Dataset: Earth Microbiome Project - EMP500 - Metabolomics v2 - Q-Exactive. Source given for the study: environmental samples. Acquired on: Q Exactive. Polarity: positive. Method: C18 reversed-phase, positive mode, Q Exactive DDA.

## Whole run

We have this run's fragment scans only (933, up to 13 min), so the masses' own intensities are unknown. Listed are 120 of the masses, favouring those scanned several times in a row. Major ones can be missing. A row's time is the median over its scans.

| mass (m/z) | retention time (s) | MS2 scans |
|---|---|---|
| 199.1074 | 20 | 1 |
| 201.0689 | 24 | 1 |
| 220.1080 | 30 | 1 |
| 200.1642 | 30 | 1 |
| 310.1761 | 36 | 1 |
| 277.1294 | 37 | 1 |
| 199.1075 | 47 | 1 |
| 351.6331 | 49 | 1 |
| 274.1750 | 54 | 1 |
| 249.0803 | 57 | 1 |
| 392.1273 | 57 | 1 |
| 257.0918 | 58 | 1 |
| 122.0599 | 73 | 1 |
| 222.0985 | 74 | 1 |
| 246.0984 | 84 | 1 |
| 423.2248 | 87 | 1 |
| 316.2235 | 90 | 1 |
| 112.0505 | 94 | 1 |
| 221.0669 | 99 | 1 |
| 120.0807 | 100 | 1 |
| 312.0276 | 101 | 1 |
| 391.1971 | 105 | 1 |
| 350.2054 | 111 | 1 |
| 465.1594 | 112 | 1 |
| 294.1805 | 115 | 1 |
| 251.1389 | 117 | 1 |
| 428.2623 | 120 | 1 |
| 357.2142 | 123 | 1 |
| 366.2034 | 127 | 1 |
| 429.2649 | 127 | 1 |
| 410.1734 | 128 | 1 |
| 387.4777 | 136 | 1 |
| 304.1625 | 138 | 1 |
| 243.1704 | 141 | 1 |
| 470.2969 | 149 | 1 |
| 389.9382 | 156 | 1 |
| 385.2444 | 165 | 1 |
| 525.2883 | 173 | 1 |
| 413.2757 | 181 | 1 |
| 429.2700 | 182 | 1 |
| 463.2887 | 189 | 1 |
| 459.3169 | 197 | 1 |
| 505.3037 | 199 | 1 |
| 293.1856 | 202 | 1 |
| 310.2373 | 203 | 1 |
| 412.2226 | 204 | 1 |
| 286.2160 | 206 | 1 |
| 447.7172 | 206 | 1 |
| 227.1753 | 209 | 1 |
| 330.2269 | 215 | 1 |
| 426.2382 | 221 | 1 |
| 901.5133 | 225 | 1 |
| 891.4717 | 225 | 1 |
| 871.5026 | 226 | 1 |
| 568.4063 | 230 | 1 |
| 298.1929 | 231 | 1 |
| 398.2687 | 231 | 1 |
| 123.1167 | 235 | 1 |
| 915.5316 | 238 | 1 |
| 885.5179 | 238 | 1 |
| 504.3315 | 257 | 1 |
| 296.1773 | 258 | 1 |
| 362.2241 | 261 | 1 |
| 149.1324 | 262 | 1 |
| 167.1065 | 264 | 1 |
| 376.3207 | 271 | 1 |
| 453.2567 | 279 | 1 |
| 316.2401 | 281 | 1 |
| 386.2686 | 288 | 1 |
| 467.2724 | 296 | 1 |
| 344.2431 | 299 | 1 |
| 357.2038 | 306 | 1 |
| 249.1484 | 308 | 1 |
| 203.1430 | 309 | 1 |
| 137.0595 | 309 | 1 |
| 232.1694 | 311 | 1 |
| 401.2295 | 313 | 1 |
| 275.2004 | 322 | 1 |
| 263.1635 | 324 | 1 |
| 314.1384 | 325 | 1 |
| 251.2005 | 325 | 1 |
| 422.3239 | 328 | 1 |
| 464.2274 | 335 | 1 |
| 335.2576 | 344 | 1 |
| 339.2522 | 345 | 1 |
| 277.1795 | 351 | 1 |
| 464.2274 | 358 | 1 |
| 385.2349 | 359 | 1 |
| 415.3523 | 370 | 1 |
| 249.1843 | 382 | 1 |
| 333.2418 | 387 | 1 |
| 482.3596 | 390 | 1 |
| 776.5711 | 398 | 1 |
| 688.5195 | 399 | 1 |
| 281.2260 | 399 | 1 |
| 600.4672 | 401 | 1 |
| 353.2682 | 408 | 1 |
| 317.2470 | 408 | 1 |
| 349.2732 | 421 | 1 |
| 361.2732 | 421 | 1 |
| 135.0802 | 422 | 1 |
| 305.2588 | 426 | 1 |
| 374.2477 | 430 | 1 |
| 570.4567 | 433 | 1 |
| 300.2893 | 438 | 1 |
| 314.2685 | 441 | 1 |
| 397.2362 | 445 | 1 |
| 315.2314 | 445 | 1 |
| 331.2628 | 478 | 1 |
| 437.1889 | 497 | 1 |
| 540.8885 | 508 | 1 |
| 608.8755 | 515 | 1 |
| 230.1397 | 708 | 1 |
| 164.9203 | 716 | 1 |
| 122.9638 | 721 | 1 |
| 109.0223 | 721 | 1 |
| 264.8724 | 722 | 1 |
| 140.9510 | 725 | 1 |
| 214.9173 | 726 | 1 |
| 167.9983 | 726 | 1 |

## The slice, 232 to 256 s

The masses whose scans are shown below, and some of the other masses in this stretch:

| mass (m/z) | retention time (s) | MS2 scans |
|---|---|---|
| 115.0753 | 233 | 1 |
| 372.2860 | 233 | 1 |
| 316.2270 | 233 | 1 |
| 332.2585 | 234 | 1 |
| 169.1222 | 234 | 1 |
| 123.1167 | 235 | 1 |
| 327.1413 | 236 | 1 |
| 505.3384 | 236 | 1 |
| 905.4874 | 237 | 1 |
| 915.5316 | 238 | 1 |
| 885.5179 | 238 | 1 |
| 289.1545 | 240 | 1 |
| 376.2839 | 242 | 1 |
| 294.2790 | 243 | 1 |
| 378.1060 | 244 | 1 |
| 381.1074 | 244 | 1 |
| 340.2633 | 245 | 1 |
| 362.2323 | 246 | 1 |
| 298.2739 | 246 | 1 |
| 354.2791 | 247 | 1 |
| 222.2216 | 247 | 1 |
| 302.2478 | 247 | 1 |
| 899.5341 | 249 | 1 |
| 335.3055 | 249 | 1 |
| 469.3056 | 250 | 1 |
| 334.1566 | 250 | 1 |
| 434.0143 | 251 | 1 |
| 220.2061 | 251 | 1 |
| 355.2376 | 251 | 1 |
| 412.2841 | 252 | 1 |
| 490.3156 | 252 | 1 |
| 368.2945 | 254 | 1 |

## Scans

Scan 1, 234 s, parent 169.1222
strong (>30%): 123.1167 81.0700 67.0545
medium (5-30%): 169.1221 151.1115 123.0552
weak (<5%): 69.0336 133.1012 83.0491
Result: Ion formula C10H17O2+; adduct and structure open.
Fragment ions: 169.1221: precursor | 151.1115: C10H15O+ | 133.1012: C10H13+ | 123.1167: C9H15+ | 81.0700: C6H9+ | 69.0336: C4H5O+ | 67.0545: C5H7+

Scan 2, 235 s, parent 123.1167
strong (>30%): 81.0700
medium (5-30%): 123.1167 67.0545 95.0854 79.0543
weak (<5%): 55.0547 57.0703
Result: Ion formula C9H15+; adduct and structure open.
Fragment ions: 123.1167: precursor | 95.0854: C7H11+ | 81.0700: C6H9+ | 79.0543: C6H7+ | 67.0545: C5H7+

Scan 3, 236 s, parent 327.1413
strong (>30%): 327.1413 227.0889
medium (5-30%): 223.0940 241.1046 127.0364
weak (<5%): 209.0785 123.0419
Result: C14H24NaO7+; most likely C14H24O7 as [M+Na]+. No structure assigned.
Fragment ions: 327.1413: precursor | 241.1046: C10H18NaO5+ | 227.0889: C9H16NaO5+ | 223.0940: C10H16NaO4+ | 209.0785: C9H14NaO4+ | 127.0364: C4H8NaO3+ | 123.0419: C5H8NaO2+

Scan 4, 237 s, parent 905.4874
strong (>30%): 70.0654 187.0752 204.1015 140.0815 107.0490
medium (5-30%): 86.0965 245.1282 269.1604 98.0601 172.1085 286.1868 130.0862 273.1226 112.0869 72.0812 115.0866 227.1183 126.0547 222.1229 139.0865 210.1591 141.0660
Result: Low-mass fragments fit 141.0660 C6H9N2O2+, 140.0815 C6H10N3O+, 139.0865 C7H11N2O+, 130.0862 C6H12NO2+, 126.0547 C6H8NO2+, 115.0866 C5H11N2O+, 112.0869 C5H10N3+, 107.0490 C7H7O+, 98.0601 C5H8NO+, 86.0965 C5H12N+, 72.0812 C4H10N+, 70.0654 C4H8N+. Commonly read as 86.0965 (leucine or isoleucine immonium), 70.0654 (proline immonium), though other structures fit.

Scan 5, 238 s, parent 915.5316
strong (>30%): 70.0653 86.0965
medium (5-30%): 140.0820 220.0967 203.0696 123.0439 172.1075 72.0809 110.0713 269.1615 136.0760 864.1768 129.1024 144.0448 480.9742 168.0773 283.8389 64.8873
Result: Low-mass fragments fit 172.1075 C7H14N3O2+, 140.0820 C6H10N3O+, 136.0760 C8H10NO+, 129.1024 C6H13N2O+, 123.0439 C7H7O2+, 110.0713 C5H8N3+, 86.0965 C5H12N+, 72.0809 C4H10N+, 70.0653 C4H8N+. Commonly read as 86.0965 (leucine or isoleucine immonium), 70.0653 (proline immonium), though other structures fit.

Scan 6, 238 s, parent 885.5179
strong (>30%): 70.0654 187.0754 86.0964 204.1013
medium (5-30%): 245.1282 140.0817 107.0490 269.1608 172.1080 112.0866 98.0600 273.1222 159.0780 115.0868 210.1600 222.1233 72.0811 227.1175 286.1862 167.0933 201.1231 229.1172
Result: Low-mass fragments fit 172.1080 C7H14N3O2+, 140.0817 C6H10N3O+, 115.0868 C5H11N2O+, 112.0866 C5H10N3+, 107.0490 C7H7O+, 98.0600 C5H8NO+, 86.0964 C5H12N+, 72.0811 C4H10N+, 70.0654 C4H8N+. Commonly read as 86.0964 (leucine or isoleucine immonium), 70.0654 (proline immonium), though other structures fit.

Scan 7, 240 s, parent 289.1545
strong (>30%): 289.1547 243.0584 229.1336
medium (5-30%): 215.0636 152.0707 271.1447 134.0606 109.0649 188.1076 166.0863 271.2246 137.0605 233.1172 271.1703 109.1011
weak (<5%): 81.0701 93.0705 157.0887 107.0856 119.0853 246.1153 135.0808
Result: C16H21N2O3+; most likely C16H20N2O3 as [M+H]+. No structure assigned.

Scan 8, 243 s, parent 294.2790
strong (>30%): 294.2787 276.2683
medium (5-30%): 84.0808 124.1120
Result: C19H36NO+; most likely C19H35NO as [M+H]+. No structure assigned.
Fragment ions: 294.2787: precursor | 276.2683: C19H34N+ | 124.1120: C8H14N+ | 84.0808: C5H10N+

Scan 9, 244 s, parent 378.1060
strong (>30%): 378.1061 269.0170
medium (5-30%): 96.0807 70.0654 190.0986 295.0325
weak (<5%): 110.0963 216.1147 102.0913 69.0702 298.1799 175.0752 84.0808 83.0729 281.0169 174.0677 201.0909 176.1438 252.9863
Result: Tentative formulas, best first: C13H21N3O8P+ 0.37; C19H25BrNO2+ 0.32; C20H19ClF2NO2+ 0.25. Low-mass fragments fit 110.0963 C7H12N+, 102.0913 C5H12NO+, 96.0807 C6H10N+, 70.0654 C4H8N+, 69.0702 C5H9+. Commonly read as 70.0654 (proline immonium), though other structures fit.

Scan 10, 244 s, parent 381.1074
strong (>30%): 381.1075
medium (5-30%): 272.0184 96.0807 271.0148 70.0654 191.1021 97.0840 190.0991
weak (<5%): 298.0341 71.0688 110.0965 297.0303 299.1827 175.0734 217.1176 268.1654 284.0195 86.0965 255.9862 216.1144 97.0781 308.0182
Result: Tentative formulas, best first: C12H21N4O8S+ 0.30. Low-mass fragments fit 110.0965 C7H12N+, 96.0807 C6H10N+, 86.0965 C5H12N+, 70.0654 C4H8N+. Commonly read as 70.0654 (proline immonium), though other structures fit.

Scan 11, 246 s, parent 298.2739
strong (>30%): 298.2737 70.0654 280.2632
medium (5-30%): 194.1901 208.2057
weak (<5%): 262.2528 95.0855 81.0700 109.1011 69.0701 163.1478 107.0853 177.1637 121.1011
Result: C18H36NO2+; most likely C18H35NO2 as [M+H]+. No structure assigned.
Fragment ions: 298.2737: precursor | 280.2632: C18H34NO+ | 262.2528: C18H32N+ | 208.2057: C14H26N+ | 194.1901: C13H24N+ | 109.1011: C8H13+ | 95.0855: C7H11+ | 81.0700: C6H9+ | 70.0654: C4H8N+ | 69.0701: C5H9+
Possible structures for C18H35NO2 [M+H]+ (probability): CC(=O)C(C)CCCCCCCCC1CCC(O)C(C)N1 (15%) | Lepadin D, CCCC(O)CCCCC1CCCC2NC(C)C(O)CC12 (11%) | CCC(=O)CCCCCCCCCC1CCC(O)C(C)N1 (3%) | something else (71%)

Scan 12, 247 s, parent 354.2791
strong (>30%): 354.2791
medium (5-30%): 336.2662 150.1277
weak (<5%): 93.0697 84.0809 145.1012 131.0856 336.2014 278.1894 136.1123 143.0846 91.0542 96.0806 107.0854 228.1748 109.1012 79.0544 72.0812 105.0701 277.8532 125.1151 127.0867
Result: Ion formula probably C24H36NO+. A better scan would help confirm this.
Fragment ions: 354.2791: precursor | 228.1748: C16H22N+ | 150.1277: C10H16N+ | 145.1012: C11H13+ | 143.0846: C11H11+ | 136.1123: C9H14N+ | 131.0856: C10H11+ | 109.1012: C8H13+ | 107.0854: C8H11+ | 105.0701: C8H9+ | 96.0806: C6H10N+ | 93.0697: C7H9+ | 91.0542: C7H7+ | 84.0809: C5H10N+ | 79.0544: C6H7+ | 72.0812: C4H10N+
Possible structures for C24H35NO [M+H]+ (probability): CC(C)C(O)(CC#CCN1CC2(C)CC1CC(C)(C)C2)c1ccccc1 (8%) | C=C1CCC2C(C3CC(C)CC13)C2(C(N)C=O)C1C=CC2CCCC2C1 (5%) | CC12CCC(O)CC1CCC1C2CCC23CCCC(=CC#N)C2CCC13 (4%) | CC12CCC(O)CC1CCC1C2CCC2(C)C(c3cccnc3)CCC12 (3%) | something else (80%)

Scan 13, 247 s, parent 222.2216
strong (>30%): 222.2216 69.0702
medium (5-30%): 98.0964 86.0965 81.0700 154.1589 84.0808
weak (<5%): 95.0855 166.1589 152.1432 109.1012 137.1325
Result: C15H28N+; most likely C15H27N as [M+H]+. No structure assigned. Class: Organonitrogen compounds.
Fragment ions: 222.2216: precursor | 166.1589: C11H20N+ | 154.1589: C10H20N+ | 152.1432: C10H18N+ | 137.1325: C10H17+ | 109.1012: C8H13+ | 98.0964: C6H12N+ | 95.0855: C7H11+ | 86.0965: C5H12N+ | 84.0808: C5H10N+ | 81.0700: C6H9+ | 69.0702: C5H9+
Possible structures for C15H27N [M+H]+ (probability): 3-methyl-N,N-bis(3-methylbut-2-enyl)but-2-en-1-amine, CC(C)=CCN(CC=C(C)C)CC=C(C)C (34%) | something else (66%)

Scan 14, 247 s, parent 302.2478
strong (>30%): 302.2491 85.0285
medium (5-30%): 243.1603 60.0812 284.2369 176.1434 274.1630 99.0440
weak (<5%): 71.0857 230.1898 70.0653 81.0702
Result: Ion formula probably C20H32NO+.

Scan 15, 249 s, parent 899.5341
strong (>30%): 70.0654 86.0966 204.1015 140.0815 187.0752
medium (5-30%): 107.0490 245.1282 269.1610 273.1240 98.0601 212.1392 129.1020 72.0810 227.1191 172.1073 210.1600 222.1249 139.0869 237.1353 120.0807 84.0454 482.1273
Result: Low-mass fragments fit 172.1073 C7H14N3O2+, 140.0815 C6H10N3O+, 139.0869 C7H11N2O+, 129.1020 C6H13N2O+, 120.0807 C8H10N+, 107.0490 C7H7O+, 98.0601 C5H8NO+, 86.0966 C5H12N+, 72.0810 C4H10N+, 70.0654 C4H8N+. Commonly read as 86.0966 (leucine or isoleucine immonium), 70.0654 (proline immonium), though other structures fit.

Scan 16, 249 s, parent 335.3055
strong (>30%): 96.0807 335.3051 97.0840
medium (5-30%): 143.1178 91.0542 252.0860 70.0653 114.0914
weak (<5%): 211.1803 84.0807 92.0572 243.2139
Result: Ion formula probably C21H39N2O+. This ion alone may not settle the call.
Fragment ions: 335.3051: precursor | 211.1803: C12H23N2O+ | 143.1178: C7H15N2O+ | 114.0914: C6H12NO+ | 96.0807: C6H10N+ | 91.0542: C7H7+ | 84.0807: C5H10N+ | 70.0653: C4H8N+

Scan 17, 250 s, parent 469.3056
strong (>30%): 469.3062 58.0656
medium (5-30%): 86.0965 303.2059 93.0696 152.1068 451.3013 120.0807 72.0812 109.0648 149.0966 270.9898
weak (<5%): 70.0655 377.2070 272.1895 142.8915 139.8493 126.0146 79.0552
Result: Ion formula probably C28H41N2O4+.
Fragment ions: 469.3062: precursor | 303.2059: C18H27N2O2+ | 152.1068: C9H14NO+ | 149.0966: C10H13O+ | 120.0807: C8H10N+ | 109.0648: C7H9O+ | 93.0696: C7H9+ | 86.0965: C5H12N+ | 72.0812: C4H10N+ | 70.0655: C4H8N+ | 58.0656: C3H8N+
Possible structures for C28H40N2O4 [M+H]+ (probability): COc1ccc(C(=O)C(CCCCC(CN(C)C)C(=O)c2ccc(OC)cc2)CN(C)C)cc1 (29%) | CCOc1ccc(C(=O)C(CCC(CN(C)C)C(=O)c2ccc(OCC)cc2)CN(C)C)cc1 (11%) | something else (60%)

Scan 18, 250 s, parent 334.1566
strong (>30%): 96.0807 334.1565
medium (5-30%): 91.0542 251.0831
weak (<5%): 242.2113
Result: Tentative formulas, best first: C19H25ClNO2+ 0.77. Top candidate: [M+H]+ of C19H24ClNO2. Under C19H25ClNO2+: assigned product ions: 251.0831 C14H16ClO2+, 96.0807 C6H10N+, 91.0542 C7H7+.

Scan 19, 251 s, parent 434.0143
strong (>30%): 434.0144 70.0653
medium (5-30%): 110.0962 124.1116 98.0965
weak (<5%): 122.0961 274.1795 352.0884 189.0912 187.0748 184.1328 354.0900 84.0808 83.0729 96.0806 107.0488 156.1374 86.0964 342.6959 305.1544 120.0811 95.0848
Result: Tentative formulas, best first: C20H18BrClNO3+ 0.11. Low-mass fragments fit 124.1116 C8H14N+, 122.0961 C8H12N+, 120.0811 C8H10N+, 110.0962 C7H12N+, 107.0488 C7H7O+, 98.0965 C6H12N+, 96.0806 C6H10N+, 86.0964 C5H12N+, 84.0808 C5H10N+, 70.0653 C4H8N+. Commonly read as 70.0653 (proline immonium), though other structures fit.

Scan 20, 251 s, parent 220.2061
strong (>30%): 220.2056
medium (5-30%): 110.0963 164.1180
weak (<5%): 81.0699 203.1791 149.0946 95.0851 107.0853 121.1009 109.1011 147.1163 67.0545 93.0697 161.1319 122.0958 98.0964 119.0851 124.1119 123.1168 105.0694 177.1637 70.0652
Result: Ion formula probably C15H26N+.
Fragment ions: 220.2056: precursor | 203.1791: C15H23+ | 177.1637: C13H21+ | 161.1319: C12H17+ | 147.1163: C11H15+ | 124.1119: C8H14N+ | 123.1168: C9H15+ | 122.0958: C8H12N+ | 121.1009: C9H13+ | 119.0851: C9H11+ | 110.0963: C7H12N+ | 109.1011: C8H13+ | 107.0853: C8H11+ | 105.0694: C8H9+ | 98.0964: C6H12N+ | 95.0851: C7H11+ | 93.0697: C7H9+ | 81.0699: C6H9+ | 70.0652: C4H8N+ | 67.0545: C5H7+

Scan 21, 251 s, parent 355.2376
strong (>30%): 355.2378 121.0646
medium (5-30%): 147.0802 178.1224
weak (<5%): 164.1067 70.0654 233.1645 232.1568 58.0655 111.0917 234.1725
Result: C22H31N2O2+; most likely C22H30N2O2 as [M+H]+. No structure assigned.
Fragment ions: 355.2378: precursor | 233.1645: C14H21N2O+ | 178.1224: C11H16NO+ | 164.1067: C10H14NO+ | 147.0802: C10H11O+ | 121.0646: C8H9O+ | 70.0654: C4H8N+

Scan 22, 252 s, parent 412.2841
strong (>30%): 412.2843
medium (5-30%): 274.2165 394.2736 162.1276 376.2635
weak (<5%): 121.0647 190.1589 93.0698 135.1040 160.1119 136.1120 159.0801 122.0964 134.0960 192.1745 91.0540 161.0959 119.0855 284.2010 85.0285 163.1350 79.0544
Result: Ion formula C26H38NO3+; adduct and structure open.
Fragment ions: 412.2843: precursor | 394.2736: C26H36NO2+ | 376.2635: C26H34NO+ | 274.2165: C18H28NO+ | 192.1745: C13H22N+ | 190.1589: C13H20N+ | 162.1276: C11H16N+ | 161.0959: C11H13O+ | 160.1119: C11H14N+ | 159.0801: C11H11O+ | 136.1120: C9H14N+ | 135.1040: C9H13N+• | 134.0960: C9H12N+ | 122.0964: C8H12N+ | 121.0647: C8H9O+ | 119.0855: C9H11+ | 93.0698: C7H9+ | 91.0540: C7H7+

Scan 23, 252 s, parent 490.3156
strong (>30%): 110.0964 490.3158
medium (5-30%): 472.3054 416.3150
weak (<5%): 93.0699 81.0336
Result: Ion formula C28H44NO6+; adduct and structure open.
Fragment ions: 490.3158: precursor | 472.3054: C28H42NO5+ | 416.3150: C26H42NO3+ | 110.0964: C7H12N+

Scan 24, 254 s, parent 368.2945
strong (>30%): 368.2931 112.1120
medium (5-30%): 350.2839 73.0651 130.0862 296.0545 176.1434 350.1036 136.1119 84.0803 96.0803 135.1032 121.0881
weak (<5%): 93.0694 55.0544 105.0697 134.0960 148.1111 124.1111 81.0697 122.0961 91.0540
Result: Ion formula probably C25H38NO+.
Fragment ions: 368.2931: precursor | 350.2839: C25H36N+ | 176.1434: C12H18N+ | 148.1111: C10H14N+ | 136.1119: C9H14N+ | 135.1032: C9H13N+• | 134.0960: C9H12N+ | 124.1111: C8H14N+ | 122.0961: C8H12N+ | 121.0881: C8H11N+• | 112.1120: C7H14N+ | 105.0697: C8H9+ | 96.0803: C6H10N+ | 93.0694: C7H9+ | 91.0540: C7H7+ | 84.0803: C5H10N+ | 81.0697: C6H9+ | 73.0651: C4H9O+ | 55.0544: C4H7+

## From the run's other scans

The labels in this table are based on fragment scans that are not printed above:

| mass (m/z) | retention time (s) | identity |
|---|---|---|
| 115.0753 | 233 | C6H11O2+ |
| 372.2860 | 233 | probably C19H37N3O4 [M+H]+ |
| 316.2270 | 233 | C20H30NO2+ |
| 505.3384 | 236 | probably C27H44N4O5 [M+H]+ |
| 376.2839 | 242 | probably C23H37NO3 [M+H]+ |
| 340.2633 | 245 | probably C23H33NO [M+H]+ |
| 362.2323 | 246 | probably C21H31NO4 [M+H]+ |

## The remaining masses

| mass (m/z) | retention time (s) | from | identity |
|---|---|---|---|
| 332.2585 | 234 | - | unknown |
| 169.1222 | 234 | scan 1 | C10H17O2+ |
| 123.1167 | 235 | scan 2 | C9H15+ |
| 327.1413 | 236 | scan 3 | probably C14H24O7 [M+Na]+ |
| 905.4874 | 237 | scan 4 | unknown |
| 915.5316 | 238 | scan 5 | unknown |
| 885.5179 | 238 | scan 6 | unknown |
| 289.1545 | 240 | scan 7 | probably C16H20N2O3 [M+H]+ |
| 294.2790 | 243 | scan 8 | probably C19H35NO [M+H]+ |
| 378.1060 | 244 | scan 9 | unknown |
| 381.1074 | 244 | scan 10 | unknown |
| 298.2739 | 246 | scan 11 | probably C18H35NO2 [M+H]+ |
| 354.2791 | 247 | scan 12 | tentatively C24H36NO+ |
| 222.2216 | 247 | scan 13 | probably C15H27N [M+H]+ |
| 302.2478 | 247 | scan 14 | tentatively C20H32NO+ |
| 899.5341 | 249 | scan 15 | unknown |
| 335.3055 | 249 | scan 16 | tentatively C21H39N2O+ |
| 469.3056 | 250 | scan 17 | tentatively C28H41N2O4+ |
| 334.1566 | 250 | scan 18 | unknown |
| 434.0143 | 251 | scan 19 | unknown |
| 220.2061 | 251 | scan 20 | tentatively C15H26N+ |
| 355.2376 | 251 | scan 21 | probably C22H30N2O2 [M+H]+ |
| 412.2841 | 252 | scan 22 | C26H38NO3+ |
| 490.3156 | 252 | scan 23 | C28H44NO6+ |
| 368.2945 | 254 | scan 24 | tentatively C25H38NO+ |